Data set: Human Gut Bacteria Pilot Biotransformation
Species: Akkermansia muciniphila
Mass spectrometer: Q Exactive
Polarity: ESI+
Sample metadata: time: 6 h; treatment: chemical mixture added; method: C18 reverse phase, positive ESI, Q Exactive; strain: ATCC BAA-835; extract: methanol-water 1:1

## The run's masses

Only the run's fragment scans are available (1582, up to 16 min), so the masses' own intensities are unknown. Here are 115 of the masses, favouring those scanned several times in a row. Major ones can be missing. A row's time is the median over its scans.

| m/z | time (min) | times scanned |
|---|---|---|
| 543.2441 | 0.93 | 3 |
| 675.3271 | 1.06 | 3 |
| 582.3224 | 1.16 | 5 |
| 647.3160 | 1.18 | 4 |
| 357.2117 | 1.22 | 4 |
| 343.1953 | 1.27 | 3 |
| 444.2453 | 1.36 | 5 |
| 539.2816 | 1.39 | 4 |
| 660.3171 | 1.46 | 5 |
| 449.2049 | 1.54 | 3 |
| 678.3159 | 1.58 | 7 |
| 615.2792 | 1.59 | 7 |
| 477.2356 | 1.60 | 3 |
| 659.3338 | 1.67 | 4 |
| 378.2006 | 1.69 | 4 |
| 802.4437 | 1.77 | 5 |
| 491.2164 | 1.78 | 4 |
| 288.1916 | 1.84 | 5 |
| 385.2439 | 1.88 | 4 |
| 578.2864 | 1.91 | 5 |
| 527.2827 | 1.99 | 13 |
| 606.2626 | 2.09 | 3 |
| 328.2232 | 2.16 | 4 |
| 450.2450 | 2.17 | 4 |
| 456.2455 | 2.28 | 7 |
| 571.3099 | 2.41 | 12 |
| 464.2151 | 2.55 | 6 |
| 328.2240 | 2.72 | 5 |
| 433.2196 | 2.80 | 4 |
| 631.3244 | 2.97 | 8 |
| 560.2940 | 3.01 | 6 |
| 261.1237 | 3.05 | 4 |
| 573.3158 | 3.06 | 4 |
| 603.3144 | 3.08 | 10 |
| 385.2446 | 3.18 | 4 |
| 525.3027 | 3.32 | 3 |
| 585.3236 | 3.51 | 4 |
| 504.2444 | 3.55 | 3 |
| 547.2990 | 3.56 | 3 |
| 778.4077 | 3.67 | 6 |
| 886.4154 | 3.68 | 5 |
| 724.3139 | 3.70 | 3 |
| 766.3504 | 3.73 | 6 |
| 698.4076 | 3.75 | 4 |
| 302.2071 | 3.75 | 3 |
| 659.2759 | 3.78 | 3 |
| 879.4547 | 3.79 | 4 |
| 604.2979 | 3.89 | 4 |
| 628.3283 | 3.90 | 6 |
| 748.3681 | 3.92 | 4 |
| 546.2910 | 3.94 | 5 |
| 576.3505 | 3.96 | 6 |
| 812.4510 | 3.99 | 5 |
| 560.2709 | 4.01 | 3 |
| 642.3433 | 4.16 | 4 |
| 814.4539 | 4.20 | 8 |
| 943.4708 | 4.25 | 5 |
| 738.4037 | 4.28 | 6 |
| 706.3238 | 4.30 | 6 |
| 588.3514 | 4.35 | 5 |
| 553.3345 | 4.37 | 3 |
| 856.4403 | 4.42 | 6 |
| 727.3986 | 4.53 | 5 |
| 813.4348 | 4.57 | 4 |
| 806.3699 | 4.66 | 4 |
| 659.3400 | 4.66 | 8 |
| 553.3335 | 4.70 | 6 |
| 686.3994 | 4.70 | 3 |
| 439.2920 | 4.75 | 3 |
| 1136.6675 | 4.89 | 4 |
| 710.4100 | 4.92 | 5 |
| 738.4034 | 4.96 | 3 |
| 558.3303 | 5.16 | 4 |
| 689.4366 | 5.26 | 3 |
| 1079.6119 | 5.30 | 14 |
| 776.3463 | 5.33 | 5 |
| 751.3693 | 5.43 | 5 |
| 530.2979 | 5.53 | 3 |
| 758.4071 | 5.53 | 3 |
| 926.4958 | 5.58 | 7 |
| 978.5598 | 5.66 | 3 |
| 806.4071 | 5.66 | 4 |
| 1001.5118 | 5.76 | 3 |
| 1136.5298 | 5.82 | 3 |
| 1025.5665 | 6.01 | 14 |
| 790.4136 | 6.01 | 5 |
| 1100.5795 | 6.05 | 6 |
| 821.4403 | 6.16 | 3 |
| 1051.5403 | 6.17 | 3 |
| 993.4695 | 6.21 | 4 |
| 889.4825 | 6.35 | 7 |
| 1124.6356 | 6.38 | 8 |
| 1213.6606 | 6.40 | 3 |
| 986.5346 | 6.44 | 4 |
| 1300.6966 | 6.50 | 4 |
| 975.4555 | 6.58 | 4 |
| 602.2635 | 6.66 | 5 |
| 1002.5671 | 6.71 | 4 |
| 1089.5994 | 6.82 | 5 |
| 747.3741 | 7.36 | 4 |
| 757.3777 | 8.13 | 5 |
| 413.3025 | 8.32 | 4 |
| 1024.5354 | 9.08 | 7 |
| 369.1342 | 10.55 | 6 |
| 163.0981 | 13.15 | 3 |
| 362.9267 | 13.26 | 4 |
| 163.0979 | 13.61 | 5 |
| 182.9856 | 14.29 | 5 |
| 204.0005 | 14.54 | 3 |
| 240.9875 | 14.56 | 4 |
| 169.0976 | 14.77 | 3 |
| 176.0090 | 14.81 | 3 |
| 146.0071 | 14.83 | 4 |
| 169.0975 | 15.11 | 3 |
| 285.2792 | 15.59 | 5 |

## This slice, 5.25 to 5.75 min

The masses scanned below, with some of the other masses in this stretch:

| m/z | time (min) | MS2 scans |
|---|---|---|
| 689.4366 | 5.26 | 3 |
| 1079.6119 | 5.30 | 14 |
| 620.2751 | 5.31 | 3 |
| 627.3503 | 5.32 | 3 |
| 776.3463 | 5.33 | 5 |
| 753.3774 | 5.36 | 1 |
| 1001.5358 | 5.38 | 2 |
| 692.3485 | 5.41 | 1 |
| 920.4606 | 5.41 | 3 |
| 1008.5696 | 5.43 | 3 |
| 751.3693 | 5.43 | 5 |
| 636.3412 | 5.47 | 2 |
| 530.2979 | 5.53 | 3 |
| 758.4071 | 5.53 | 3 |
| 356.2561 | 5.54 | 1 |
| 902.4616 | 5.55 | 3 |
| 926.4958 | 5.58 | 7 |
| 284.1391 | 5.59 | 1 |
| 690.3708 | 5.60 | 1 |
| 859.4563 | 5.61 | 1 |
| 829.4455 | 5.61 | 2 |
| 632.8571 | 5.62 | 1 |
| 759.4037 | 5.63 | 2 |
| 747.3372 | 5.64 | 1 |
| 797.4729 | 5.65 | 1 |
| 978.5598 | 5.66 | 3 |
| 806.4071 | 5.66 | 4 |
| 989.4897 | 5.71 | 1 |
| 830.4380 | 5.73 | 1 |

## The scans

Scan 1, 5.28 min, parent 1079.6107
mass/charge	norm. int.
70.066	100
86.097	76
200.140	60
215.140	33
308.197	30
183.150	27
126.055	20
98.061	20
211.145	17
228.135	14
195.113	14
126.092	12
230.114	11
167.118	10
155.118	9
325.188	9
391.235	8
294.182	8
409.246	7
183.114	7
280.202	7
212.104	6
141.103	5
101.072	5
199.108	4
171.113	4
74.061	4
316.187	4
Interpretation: Tentatively CCC(C)C(NC(=O)C(N)CC(N)=O)C(=O)N1CCCC1C(=O)N1CCCC1C(=O)NC(CC(C)C)C(=O)NC(C(=O)NC(CCC(N)=O)C(=O)NC(C(=O)N1CCCC1C(=O)NC(C(=O)O)C(C)C)C(C)O)C(C)O or a related isomer (C49H82N12O15, [M+H]+).
Candidates for C49H82N12O15 [M+H]+, with the chance of each:
CCC(C)C(NC(=O)C(N)CC(N)=O)C(=O)N1CCCC1C(=O)N1CCCC1C(=O)NC(CC(C)C)C(=O)NC(C(=O)NC(CCC(N)=O)C(=O)NC(C(=O)N1CCCC1C(=O)NC(C(=O)O)C(C)C)C(C)O)C(C)O (25%)
none of these (75%)
Peaks:
228.135 C10H18N3O3+
215.140 C10H19N2O3+
212.104 C9H14N3O3+
211.145 C11H19N2O2+
200.140 C9H18N3O2+
199.108 C9H15N2O3+
195.113 C10H15N2O2+
183.150 C10H19N2O+
183.114 C9H15N2O2+
171.113 C8H15N2O2+
167.118 C9H15N2O+
155.118 C8H15N2O+
141.103 C7H13N2O+
126.092 C7H12NO+
126.055 C6H8NO2+
101.072 C4H9N2O+
98.061 C5H8NO+
86.097 C5H12N+
74.061 C3H8NO+
70.066 C4H8N+

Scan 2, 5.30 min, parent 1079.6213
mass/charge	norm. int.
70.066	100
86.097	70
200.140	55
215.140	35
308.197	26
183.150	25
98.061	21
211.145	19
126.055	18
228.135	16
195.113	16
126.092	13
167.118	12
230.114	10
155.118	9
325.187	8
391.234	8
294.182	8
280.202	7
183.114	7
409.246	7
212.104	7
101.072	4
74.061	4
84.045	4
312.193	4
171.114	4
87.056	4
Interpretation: Tentatively CCC(C)C(NC(=O)C(N)CC(N)=O)C(=O)N1CCCC1C(=O)N1CCCC1C(=O)NC(CC(C)C)C(=O)NC(C(=O)NC(CCC(N)=O)C(=O)NC(C(=O)N1CCCC1C(=O)NC(C(=O)O)C(C)C)C(C)O)C(C)O or a related isomer (C49H82N12O15, [M+H]+).
Candidates for C49H82N12O15 [M+H]+, with the chance of each:
CCC(C)C(NC(=O)C(N)CC(N)=O)C(=O)N1CCCC1C(=O)N1CCCC1C(=O)NC(CC(C)C)C(=O)NC(C(=O)NC(CCC(N)=O)C(=O)NC(C(=O)N1CCCC1C(=O)NC(C(=O)O)C(C)C)C(C)O)C(C)O (25%)
none of these (75%)
Peaks:
294.182 C15H24N3O3+
228.135 C10H18N3O3+
215.140 C10H19N2O3+
212.104 C9H14N3O3+
211.145 C11H19N2O2+
200.140 C9H18N3O2+
195.113 C10H15N2O2+
183.150 C10H19N2O+
183.114 C9H15N2O2+
167.118 C9H15N2O+
155.118 C8H15N2O+
126.092 C7H12NO+
126.055 C6H8NO2+
101.072 C4H9N2O+
98.061 C5H8NO+
86.097 C5H12N+
84.045 C4H6NO+
74.061 C3H8NO+
70.066 C4H8N+

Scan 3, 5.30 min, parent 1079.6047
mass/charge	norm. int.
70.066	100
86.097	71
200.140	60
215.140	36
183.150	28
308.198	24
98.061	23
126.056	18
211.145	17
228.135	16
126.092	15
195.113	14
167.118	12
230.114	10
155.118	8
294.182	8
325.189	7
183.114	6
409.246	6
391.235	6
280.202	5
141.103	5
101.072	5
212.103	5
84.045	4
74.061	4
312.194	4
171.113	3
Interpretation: Tentatively CCC(C)C(NC(=O)C(N)CC(N)=O)C(=O)N1CCCC1C(=O)N1CCCC1C(=O)NC(CC(C)C)C(=O)NC(C(=O)NC(CCC(N)=O)C(=O)NC(C(=O)N1CCCC1C(=O)NC(C(=O)O)C(C)C)C(C)O)C(C)O or a related isomer (C49H82N12O15, [M+H]+).
Candidates for C49H82N12O15 [M+H]+, with the chance of each:
CCC(C)C(NC(=O)C(N)CC(N)=O)C(=O)N1CCCC1C(=O)N1CCCC1C(=O)NC(CC(C)C)C(=O)NC(C(=O)NC(CCC(N)=O)C(=O)NC(C(=O)N1CCCC1C(=O)NC(C(=O)O)C(C)C)C(C)O)C(C)O (25%)
none of these (75%)
Peaks:
294.182 C15H24N3O3+
228.135 C10H18N3O3+
215.140 C10H19N2O3+
212.103 C9H14N3O3+
211.145 C11H19N2O2+
200.140 C9H18N3O2+
195.113 C10H15N2O2+
183.150 C10H19N2O+
183.114 C9H15N2O2+
167.118 C9H15N2O+
155.118 C8H15N2O+
141.103 C7H13N2O+
126.092 C7H12NO+
126.056 C6H8NO2+
101.072 C4H9N2O+
98.061 C5H8NO+
86.097 C5H12N+
84.045 C4H6NO+
74.061 C3H8NO+
70.066 C4H8N+

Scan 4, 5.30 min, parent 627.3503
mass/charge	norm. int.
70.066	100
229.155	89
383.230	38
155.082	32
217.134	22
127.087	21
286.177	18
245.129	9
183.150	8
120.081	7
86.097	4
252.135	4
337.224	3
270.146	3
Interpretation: [M+H]+ of C32H46N6O7; probably Isoleucine, L-prolyl-phenylalanyl-prolylglycyl-prolyl-, CCC(C)C(NC(=O)C1CCCN1C(=O)CNC(=O)C1CCCN1C(=O)C(Cc1ccccc1)NC(=O)C1CCCN1)C(=O)O or a near isomer.
Peaks:
383.230 C18H31N4O5+
286.177 C13H24N3O4+
245.129 C14H17N2O2+
229.155 C11H21N2O3+
217.134 C13H17N2O+
183.150 C10H19N2O+
155.082 C7H11N2O2+
127.087 C6H11N2O+
120.081 C8H10N+
86.097 C5H12N+
70.066 C4H8N+

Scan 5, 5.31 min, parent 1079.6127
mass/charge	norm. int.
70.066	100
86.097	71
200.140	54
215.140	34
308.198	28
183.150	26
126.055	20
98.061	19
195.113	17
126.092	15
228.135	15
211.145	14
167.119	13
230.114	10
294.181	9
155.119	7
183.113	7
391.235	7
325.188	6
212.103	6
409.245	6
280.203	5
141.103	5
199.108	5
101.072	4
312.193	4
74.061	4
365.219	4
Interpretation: Tentatively CCC(C)C(NC(=O)C(N)CC(N)=O)C(=O)N1CCCC1C(=O)N1CCCC1C(=O)NC(CC(C)C)C(=O)NC(C(=O)NC(CCC(N)=O)C(=O)NC(C(=O)N1CCCC1C(=O)NC(C(=O)O)C(C)C)C(C)O)C(C)O or a related isomer (C49H82N12O15, [M+H]+).
Candidates for C49H82N12O15 [M+H]+, with the chance of each:
CCC(C)C(NC(=O)C(N)CC(N)=O)C(=O)N1CCCC1C(=O)N1CCCC1C(=O)NC(CC(C)C)C(=O)NC(C(=O)NC(CCC(N)=O)C(=O)NC(C(=O)N1CCCC1C(=O)NC(C(=O)O)C(C)C)C(C)O)C(C)O (25%)
none of these (75%)
Peaks:
308.198 C16H26N3O3+
280.203 C15H26N3O2+
228.135 C10H18N3O3+
215.140 C10H19N2O3+
212.103 C9H14N3O3+
211.145 C11H19N2O2+
200.140 C9H18N3O2+
199.108 C9H15N2O3+
195.113 C10H15N2O2+
183.150 C10H19N2O+
183.113 C9H15N2O2+
167.119 C9H15N2O+
155.119 C8H15N2O+
141.103 C7H13N2O+
126.092 C7H12NO+
126.055 C6H8NO2+
101.072 C4H9N2O+
98.061 C5H8NO+
86.097 C5H12N+
70.066 C4H8N+

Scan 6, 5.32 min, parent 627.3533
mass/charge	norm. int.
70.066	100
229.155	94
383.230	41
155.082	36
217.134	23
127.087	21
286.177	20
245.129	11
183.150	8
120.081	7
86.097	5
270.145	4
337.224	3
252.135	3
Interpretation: [M+H]+ of C32H46N6O7; probably Isoleucine, L-prolyl-phenylalanyl-prolylglycyl-prolyl-, CCC(C)C(NC(=O)C1CCCN1C(=O)CNC(=O)C1CCCN1C(=O)C(Cc1ccccc1)NC(=O)C1CCCN1)C(=O)O or a near isomer.
Peaks:
383.230 C18H31N4O5+
286.177 C13H24N3O4+
270.145 C12H20N3O4+
245.129 C14H17N2O2+
229.155 C11H21N2O3+
217.134 C13H17N2O+
183.150 C10H19N2O+
155.082 C7H11N2O2+
127.087 C6H11N2O+
120.081 C8H10N+
86.097 C5H12N+
70.066 C4H8N+

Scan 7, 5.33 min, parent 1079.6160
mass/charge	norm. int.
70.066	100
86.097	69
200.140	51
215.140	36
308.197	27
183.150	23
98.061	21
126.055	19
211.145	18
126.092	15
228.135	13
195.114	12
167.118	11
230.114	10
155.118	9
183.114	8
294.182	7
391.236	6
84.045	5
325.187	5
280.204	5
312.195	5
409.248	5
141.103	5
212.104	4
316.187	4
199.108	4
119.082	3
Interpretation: Tentatively CCC(C)C(NC(=O)C(N)CC(N)=O)C(=O)N1CCCC1C(=O)N1CCCC1C(=O)NC(CC(C)C)C(=O)NC(C(=O)NC(CCC(N)=O)C(=O)NC(C(=O)N1CCCC1C(=O)NC(C(=O)O)C(C)C)C(C)O)C(C)O or a related isomer (C49H82N12O15, [M+H]+).
Candidates for C49H82N12O15 [M+H]+, with the chance of each:
CCC(C)C(NC(=O)C(N)CC(N)=O)C(=O)N1CCCC1C(=O)N1CCCC1C(=O)NC(CC(C)C)C(=O)NC(C(=O)NC(CCC(N)=O)C(=O)NC(C(=O)N1CCCC1C(=O)NC(C(=O)O)C(C)C)C(C)O)C(C)O (25%)
none of these (75%)
Peaks:
294.182 C15H24N3O3+
280.204 C15H26N3O2+
228.135 C10H18N3O3+
215.140 C10H19N2O3+
212.104 C9H14N3O3+
211.145 C11H19N2O2+
200.140 C9H18N3O2+
195.114 C10H15N2O2+
183.150 C10H19N2O+
183.114 C9H15N2O2+
167.118 C9H15N2O+
155.118 C8H15N2O+
141.103 C7H13N2O+
126.092 C7H12NO+
126.055 C6H8NO2+
98.061 C5H8NO+
86.097 C5H12N+
84.045 C4H6NO+
70.066 C4H8N+

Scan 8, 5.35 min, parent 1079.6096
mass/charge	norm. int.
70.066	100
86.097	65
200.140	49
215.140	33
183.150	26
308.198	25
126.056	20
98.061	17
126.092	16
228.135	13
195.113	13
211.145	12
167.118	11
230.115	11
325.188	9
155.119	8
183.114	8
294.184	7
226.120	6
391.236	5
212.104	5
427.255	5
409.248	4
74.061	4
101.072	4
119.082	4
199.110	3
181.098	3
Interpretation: Tentatively CCC(C)C(NC(=O)C(N)CC(N)=O)C(=O)N1CCCC1C(=O)N1CCCC1C(=O)NC(CC(C)C)C(=O)NC(C(=O)NC(CCC(N)=O)C(=O)NC(C(=O)N1CCCC1C(=O)NC(C(=O)O)C(C)C)C(C)O)C(C)O or a related isomer (C49H82N12O15, [M+H]+).
Candidates for C49H82N12O15 [M+H]+, with the chance of each:
CCC(C)C(NC(=O)C(N)CC(N)=O)C(=O)N1CCCC1C(=O)N1CCCC1C(=O)NC(CC(C)C)C(=O)NC(C(=O)NC(CCC(N)=O)C(=O)NC(C(=O)N1CCCC1C(=O)NC(C(=O)O)C(C)C)C(C)O)C(C)O (25%)
none of these (75%)
Peaks:
308.198 C16H26N3O3+
294.184 C15H24N3O3+
228.135 C10H18N3O3+
226.120 C10H16N3O3+
215.140 C10H19N2O3+
212.104 C9H14N3O3+
211.145 C11H19N2O2+
200.140 C9H18N3O2+
195.113 C10H15N2O2+
183.150 C10H19N2O+
183.114 C9H15N2O2+
167.118 C9H15N2O+
155.119 C8H15N2O+
126.092 C7H12NO+
126.056 C6H8NO2+
98.061 C5H8NO+
86.097 C5H12N+
70.066 C4H8N+

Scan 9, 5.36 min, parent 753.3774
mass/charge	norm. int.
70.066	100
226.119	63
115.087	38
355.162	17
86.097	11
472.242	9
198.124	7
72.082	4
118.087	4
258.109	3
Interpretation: C33H53N8O12+; most likely C33H52N8O12 as [M+H]+. No structure assigned.
Candidates for C33H52N8O12 [M+H]+, with the chance of each:
CC(C)CC(NC(=O)CNC(=O)C1CCC(=O)N1)C(=O)N1CCCC1C(=O)NC(CCC(N)=O)C(=O)NC(CCC(=O)O)C(=O)NC(C(=O)O)C(C)C (in silico) (6%)
CCC(C)C(NC(=O)CNC(=O)C1CCC(=O)N1)C(=O)N1CCCC1C(=O)NC(CCC(N)=O)C(=O)NC(CCC(=O)O)C(=O)NC(C(=O)O)C(C)C (in silico) (4%)
none of these (90%)
Peaks:
226.119 C10H16N3O3+
198.124 C9H16N3O2+
118.087 C5H12NO2+
115.087 C5H11N2O+
86.097 C5H12N+
72.082 C4H10N+
70.066 C4H8N+

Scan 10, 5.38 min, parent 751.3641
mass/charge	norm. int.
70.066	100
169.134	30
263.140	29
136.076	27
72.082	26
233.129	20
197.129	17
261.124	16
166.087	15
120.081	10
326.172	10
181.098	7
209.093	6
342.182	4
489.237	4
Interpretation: Tentatively CC(C)C(NC(=O)C1CCCN1C(=O)C(N)Cc1ccc(O)cc1)C(=O)NC(CCC(=O)O)C(=O)N1CCCC1C(=O)NC(Cc1ccccc1)C(=O)O or a related isomer (C38H50N6O10, [M+H]+). Likely class: Carboxylic acids and derivatives.
Peaks:
326.172 C15H24N3O5+
263.140 C14H19N2O3+
261.124 C14H17N2O3+
233.129 C13H17N2O2+
209.093 C10H13N2O3+
197.129 C10H17N2O2+
181.098 C9H13N2O2+
169.134 C9H17N2O+
166.087 C9H12NO2+
136.076 C8H10NO+
120.081 C8H10N+
72.082 C4H10N+
70.066 C4H8N+

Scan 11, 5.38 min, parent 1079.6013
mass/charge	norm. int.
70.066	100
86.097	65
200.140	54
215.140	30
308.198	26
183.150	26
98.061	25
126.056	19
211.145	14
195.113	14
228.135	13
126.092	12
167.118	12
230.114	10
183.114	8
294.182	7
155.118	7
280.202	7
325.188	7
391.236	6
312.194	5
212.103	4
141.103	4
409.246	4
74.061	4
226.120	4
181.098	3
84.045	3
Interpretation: Tentatively CCC(C)C(NC(=O)C(N)CC(N)=O)C(=O)N1CCCC1C(=O)N1CCCC1C(=O)NC(CC(C)C)C(=O)NC(C(=O)NC(CCC(N)=O)C(=O)NC(C(=O)N1CCCC1C(=O)NC(C(=O)O)C(C)C)C(C)O)C(C)O or a related isomer (C49H82N12O15, [M+H]+).
Candidates for C49H82N12O15 [M+H]+, with the chance of each:
CCC(C)C(NC(=O)C(N)CC(N)=O)C(=O)N1CCCC1C(=O)N1CCCC1C(=O)NC(CC(C)C)C(=O)NC(C(=O)NC(CCC(N)=O)C(=O)NC(C(=O)N1CCCC1C(=O)NC(C(=O)O)C(C)C)C(C)O)C(C)O (25%)
none of these (75%)
Peaks:
308.198 C16H26N3O3+
294.182 C15H24N3O3+
228.135 C10H18N3O3+
215.140 C10H19N2O3+
212.103 C9H14N3O3+
211.145 C11H19N2O2+
200.140 C9H18N3O2+
195.113 C10H15N2O2+
183.150 C10H19N2O+
183.114 C9H15N2O2+
167.118 C9H15N2O+
155.118 C8H15N2O+
141.103 C7H13N2O+
126.092 C7H12NO+
126.056 C6H8NO2+
98.061 C5H8NO+
86.097 C5H12N+
74.061 C3H8NO+
70.066 C4H8N+

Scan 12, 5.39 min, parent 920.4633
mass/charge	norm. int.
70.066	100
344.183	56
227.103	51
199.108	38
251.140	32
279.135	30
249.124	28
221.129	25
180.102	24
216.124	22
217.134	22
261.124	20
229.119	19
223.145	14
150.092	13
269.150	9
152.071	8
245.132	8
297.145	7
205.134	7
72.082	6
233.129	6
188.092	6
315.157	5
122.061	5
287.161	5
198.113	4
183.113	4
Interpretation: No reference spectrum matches. No formula scored well. By mass alone: 72.082 C4H10N+, 70.066 C4H8N+. Commonly read as 70.066 (proline immonium), though other structures fit.

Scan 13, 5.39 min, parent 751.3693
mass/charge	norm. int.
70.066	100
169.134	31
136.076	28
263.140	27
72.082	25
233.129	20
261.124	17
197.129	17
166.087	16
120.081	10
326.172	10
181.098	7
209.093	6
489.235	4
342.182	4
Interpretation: Tentatively CC(C)C(NC(=O)C1CCCN1C(=O)C(N)Cc1ccc(O)cc1)C(=O)NC(CCC(=O)O)C(=O)N1CCCC1C(=O)NC(Cc1ccccc1)C(=O)O or a related isomer (C38H50N6O10, [M+H]+).
Peaks:
326.172 C15H24N3O5+
263.140 C14H19N2O3+
261.124 C14H17N2O3+
233.129 C13H17N2O2+
209.093 C10H13N2O3+
197.129 C10H17N2O2+
181.098 C9H13N2O2+
169.134 C9H17N2O+
166.087 C9H12NO2+
136.076 C8H10NO+
120.081 C8H10N+
72.082 C4H10N+
70.066 C4H8N+

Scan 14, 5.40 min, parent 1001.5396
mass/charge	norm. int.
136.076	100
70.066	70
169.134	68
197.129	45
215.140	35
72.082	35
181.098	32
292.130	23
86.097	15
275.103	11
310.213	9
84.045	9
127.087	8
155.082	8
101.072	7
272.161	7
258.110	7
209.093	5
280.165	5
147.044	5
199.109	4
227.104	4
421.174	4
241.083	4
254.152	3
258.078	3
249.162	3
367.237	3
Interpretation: [M+H]+ of C47H72N10O14; probably CC(C)CC(NC(=O)C(NC(=O)C1CCCN1C(=O)C(CCC(=O)O)NC(=O)C(CCC(N)=O)NC(=O)C(N)Cc1ccc(O)cc1)C(C)C)C(=O)NCC(=O)N1CCCC1C(=O)NC(C(=O)O)C(C)C or a near isomer. Likely class: Carboxylic acids and derivatives.
Peaks:
215.140 C10H19N2O3+
209.093 C10H13N2O3+
199.109 C9H15N2O3+
197.129 C10H17N2O2+
181.098 C9H13N2O2+
169.134 C9H17N2O+
155.082 C7H11N2O2+
147.044 C9H7O2+
136.076 C8H10NO+
127.087 C6H11N2O+
101.072 C4H9N2O+
86.097 C5H12N+
84.045 C4H6NO+
72.082 C4H10N+
70.066 C4H8N+

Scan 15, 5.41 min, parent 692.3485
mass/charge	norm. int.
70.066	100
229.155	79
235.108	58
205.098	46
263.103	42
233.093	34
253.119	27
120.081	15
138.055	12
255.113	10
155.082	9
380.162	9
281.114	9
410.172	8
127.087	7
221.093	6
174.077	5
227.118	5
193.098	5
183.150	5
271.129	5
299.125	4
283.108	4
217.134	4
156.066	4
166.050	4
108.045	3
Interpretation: C33H50N5O11+; most likely C33H49N5O11 as [M+H]+. No structure assigned. A better scan would help confirm this.
Peaks:
410.172 C22H24N3O5+
299.125 C13H19N2O6+
283.108 C16H15N2O3+
281.114 C13H17N2O5+
271.129 C12H19N2O5+
263.103 C13H15N2O4+
255.113 C15H15N2O2+
253.119 C12H17N2O4+
235.108 C12H15N2O3+
233.093 C12H13N2O3+
229.155 C11H21N2O3+
227.118 C14H15N2O+
221.093 C11H13N2O3+
205.098 C11H13N2O2+
193.098 C10H13N2O2+
183.150 C10H19N2O+
174.077 C7H12NO4+
155.082 C7H11N2O2+
138.055 C7H8NO2+
127.087 C6H11N2O+
120.081 C8H10N+
70.066 C4H8N+

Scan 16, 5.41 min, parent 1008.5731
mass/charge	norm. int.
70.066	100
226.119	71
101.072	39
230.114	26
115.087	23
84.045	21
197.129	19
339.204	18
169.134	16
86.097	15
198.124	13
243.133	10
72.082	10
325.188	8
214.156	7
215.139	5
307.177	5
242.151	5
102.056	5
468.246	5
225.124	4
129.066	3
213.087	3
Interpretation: Best ion formula, uncertain: C46H78N11O14+.
Peaks:
242.151 C11H20N3O3+
226.119 C10H16N3O3+
225.124 C11H17N2O3+
215.139 C10H19N2O3+
214.156 C10H20N3O2+
198.124 C9H16N3O2+
197.129 C10H17N2O2+
169.134 C9H17N2O+
115.087 C5H11N2O+
102.056 C4H8NO2+
101.072 C4H9N2O+
86.097 C5H12N+
84.045 C4H6NO+
72.082 C4H10N+
70.066 C4H8N+

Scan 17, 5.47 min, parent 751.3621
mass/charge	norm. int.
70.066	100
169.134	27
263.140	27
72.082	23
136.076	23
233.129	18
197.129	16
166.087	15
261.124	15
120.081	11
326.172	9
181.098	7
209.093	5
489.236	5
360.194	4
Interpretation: Tentatively CC(C)C(NC(=O)C1CCCN1C(=O)C(N)Cc1ccc(O)cc1)C(=O)NC(CCC(=O)O)C(=O)N1CCCC1C(=O)NC(Cc1ccccc1)C(=O)O or a related isomer (C38H50N6O10, [M+H]+).
Peaks:
326.172 C15H24N3O5+
263.140 C14H19N2O3+
261.124 C14H17N2O3+
233.129 C13H17N2O2+
209.093 C10H13N2O3+
197.129 C10H17N2O2+
181.098 C9H13N2O2+
169.134 C9H17N2O+
166.087 C9H12NO2+
136.076 C8H10NO+
120.081 C8H10N+
72.082 C4H10N+
70.066 C4H8N+

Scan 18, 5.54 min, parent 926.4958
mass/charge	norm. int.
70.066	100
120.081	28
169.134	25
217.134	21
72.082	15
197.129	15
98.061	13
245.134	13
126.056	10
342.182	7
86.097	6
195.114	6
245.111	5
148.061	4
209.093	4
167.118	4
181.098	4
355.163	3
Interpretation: Tentatively CCC(C)C(NC(=O)C(Cc1ccccc1)NC(=O)C1CCCN1C(=O)C1CCCN1C(=O)C(N)C(C)C)C(=O)NC(CCC(N)=O)C(=O)N1CCCC1C(=O)NC(CCC(=O)O)C(=O)O or a related isomer (C45H67N9O12, [M+H]+).
Candidates for C45H67N9O12 [M+H]+, with the chance of each:
CCC(C)C(NC(=O)C(Cc1ccccc1)NC(=O)C1CCCN1C(=O)C1CCCN1C(=O)C(N)C(C)C)C(=O)NC(CCC(N)=O)C(=O)N1CCCC1C(=O)NC(CCC(=O)O)C(=O)O (15%)
CC(C)CC(NC(=O)C(Cc1ccccc1)NC(=O)C1CCCN1C(=O)C1CCCN1C(=O)C(N)C(C)C)C(=O)NC(CCC(N)=O)C(=O)N1CCCC1C(=O)NC(CCC(=O)O)C(=O)O (in silico) (4%)
none of these (81%)
Peaks:
217.134 C13H17N2O+
209.093 C10H13N2O3+
197.129 C10H17N2O2+
195.114 C10H15N2O2+
169.134 C9H17N2O+
167.118 C9H15N2O+
148.061 C5H10NO4+
126.056 C6H8NO2+
120.081 C8H10N+
98.061 C5H8NO+
86.097 C5H12N+
72.082 C4H10N+
70.066 C4H8N+

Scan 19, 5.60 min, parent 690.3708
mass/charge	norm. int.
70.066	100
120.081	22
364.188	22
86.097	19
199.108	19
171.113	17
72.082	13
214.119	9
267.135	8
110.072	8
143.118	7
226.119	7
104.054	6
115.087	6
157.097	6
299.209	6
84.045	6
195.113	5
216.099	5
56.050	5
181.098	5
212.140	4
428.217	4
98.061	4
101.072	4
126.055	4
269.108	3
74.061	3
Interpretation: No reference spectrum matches. No formula scored well. By mass alone: 120.081 C8H10N+, 115.087 C5H11N2O+, 86.097 C5H12N+, 84.045 C4H6NO+, 72.082 C4H10N+, 70.066 C4H8N+. Commonly read as 120.081 (phenylalanine immonium), 86.097 (leucine or isoleucine immonium), 70.066 (proline immonium), though other structures fit.

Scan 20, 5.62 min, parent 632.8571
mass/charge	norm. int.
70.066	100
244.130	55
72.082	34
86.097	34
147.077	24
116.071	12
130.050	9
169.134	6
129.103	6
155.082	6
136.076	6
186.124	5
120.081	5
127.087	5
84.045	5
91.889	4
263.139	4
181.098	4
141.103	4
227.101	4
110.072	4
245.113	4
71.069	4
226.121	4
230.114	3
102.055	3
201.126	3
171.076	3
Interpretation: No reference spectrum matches. No formula scored well. By mass alone: 130.050 C5H8NO3+, 116.071 C5H10NO2+, 86.097 C5H12N+, 72.082 C4H10N+, 70.066 C4H8N+. Commonly read as 86.097 (leucine or isoleucine immonium), 70.066 (proline immonium), though other structures fit.

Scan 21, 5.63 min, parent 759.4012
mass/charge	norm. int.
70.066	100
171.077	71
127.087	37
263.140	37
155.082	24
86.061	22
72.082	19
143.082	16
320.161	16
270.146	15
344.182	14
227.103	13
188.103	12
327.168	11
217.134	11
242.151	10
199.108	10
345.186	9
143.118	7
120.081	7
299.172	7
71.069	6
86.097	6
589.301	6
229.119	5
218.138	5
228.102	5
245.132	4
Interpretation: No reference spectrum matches. No formula scored well. By mass alone: 120.081 C8H10N+, 86.097 C5H12N+, 86.061 C4H8NO+, 72.082 C4H10N+, 70.066 C4H8N+. Commonly read as 70.066 (proline immonium), though other structures fit.

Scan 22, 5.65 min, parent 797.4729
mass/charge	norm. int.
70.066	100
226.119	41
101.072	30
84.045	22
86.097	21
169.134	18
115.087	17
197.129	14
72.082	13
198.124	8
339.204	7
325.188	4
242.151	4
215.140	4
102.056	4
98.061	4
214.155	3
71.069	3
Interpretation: Best ion formula, uncertain: C37H65N8O11+. A better scan would help confirm this.
Peaks:
226.119 C10H16N3O3+
198.124 C9H16N3O2+
197.129 C10H17N2O2+
169.134 C9H17N2O+
115.087 C5H11N2O+
101.072 C4H9N2O+
86.097 C5H12N+
84.045 C4H6NO+
72.082 C4H10N+
70.066 C4H8N+

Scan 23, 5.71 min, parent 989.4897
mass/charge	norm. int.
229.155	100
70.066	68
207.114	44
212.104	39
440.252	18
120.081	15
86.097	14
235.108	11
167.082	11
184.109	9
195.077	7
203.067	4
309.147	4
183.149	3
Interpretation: Best ion formula, uncertain: C45H69N10O15+.
Peaks:
235.108 C12H15N2O3+
229.155 C11H21N2O3+
212.104 C9H14N3O3+
207.114 C11H15N2O2+
195.077 C9H11N2O3+
184.109 C8H14N3O2+
167.082 C8H11N2O2+
120.081 C8H10N+
86.097 C5H12N+
70.066 C4H8N+

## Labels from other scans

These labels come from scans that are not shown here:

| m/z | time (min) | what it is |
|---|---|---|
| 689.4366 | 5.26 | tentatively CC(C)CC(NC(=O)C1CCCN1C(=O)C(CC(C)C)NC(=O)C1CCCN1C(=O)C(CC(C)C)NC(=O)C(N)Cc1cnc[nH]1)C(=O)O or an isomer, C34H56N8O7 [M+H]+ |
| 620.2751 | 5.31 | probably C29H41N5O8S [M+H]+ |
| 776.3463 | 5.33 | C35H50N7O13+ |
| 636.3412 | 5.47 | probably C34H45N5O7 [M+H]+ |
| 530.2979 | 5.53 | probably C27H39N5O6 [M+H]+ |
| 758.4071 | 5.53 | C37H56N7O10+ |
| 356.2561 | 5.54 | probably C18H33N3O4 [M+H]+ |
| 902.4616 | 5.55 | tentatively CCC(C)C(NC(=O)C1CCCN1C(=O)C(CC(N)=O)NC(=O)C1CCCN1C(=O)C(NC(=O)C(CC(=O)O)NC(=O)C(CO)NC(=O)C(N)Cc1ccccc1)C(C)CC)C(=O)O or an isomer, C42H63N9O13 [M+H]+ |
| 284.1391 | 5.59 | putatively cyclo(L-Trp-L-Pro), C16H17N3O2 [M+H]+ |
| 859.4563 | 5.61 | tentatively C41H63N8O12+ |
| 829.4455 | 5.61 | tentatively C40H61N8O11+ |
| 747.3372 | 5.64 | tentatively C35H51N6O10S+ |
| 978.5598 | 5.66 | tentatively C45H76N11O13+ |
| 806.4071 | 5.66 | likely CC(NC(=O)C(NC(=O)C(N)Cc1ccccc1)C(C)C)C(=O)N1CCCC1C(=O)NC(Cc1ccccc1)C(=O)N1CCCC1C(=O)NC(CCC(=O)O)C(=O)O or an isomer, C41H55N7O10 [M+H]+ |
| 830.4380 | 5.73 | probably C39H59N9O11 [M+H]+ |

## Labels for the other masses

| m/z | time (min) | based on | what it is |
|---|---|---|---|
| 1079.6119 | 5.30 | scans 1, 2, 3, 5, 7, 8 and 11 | tentatively CCC(C)C(NC(=O)C(N)CC(N)=O)C(=O)N1CCCC1C(=O)N1CCCC1C(=O)NC(CC(C)C)C(=O)NC(C(=O)NC(CCC(N)=O)C(=O)NC(C(=O)N1CCCC1C(=O)NC(C(=O)O)C(C)C)C(C)O)C(C)O or an isomer, C49H82N12O15 [M+H]+ |
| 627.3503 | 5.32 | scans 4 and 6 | likely Isoleucine, L-prolyl-phenylalanyl-prolylglycyl-prolyl- or an isomer, C32H46N6O7 [M+H]+ |
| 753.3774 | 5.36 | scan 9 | probably C33H52N8O12 [M+H]+ |
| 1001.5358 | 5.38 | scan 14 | likely CC(C)CC(NC(=O)C(NC(=O)C1CCCN1C(=O)C(CCC(=O)O)NC(=O)C(CCC(N)=O)NC(=O)C(N)Cc1ccc(O)cc1)C(C)C)C(=O)NCC(=O)N1CCCC1C(=O)NC(C(=O)O)C(C)C or an isomer, C47H72N10O14 [M+H]+ |
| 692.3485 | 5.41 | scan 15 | probably C33H49N5O11 [M+H]+ |
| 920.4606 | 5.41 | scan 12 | not assigned |
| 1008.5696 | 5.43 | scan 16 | tentatively C46H78N11O14+ |
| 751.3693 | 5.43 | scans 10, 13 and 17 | tentatively CC(C)C(NC(=O)C1CCCN1C(=O)C(N)Cc1ccc(O)cc1)C(=O)NC(CCC(=O)O)C(=O)N1CCCC1C(=O)NC(Cc1ccccc1)C(=O)O or an isomer, C38H50N6O10 [M+H]+ |
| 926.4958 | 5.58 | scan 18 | tentatively CCC(C)C(NC(=O)C(Cc1ccccc1)NC(=O)C1CCCN1C(=O)C1CCCN1C(=O)C(N)C(C)C)C(=O)NC(CCC(N)=O)C(=O)N1CCCC1C(=O)NC(CCC(=O)O)C(=O)O or an isomer, C45H67N9O12 [M+H]+ |
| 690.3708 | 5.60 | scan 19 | not assigned |
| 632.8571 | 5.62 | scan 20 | not assigned |
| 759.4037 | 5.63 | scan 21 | not assigned |
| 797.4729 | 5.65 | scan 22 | tentatively C37H65N8O11+ |
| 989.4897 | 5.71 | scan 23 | tentatively C45H69N10O15+ |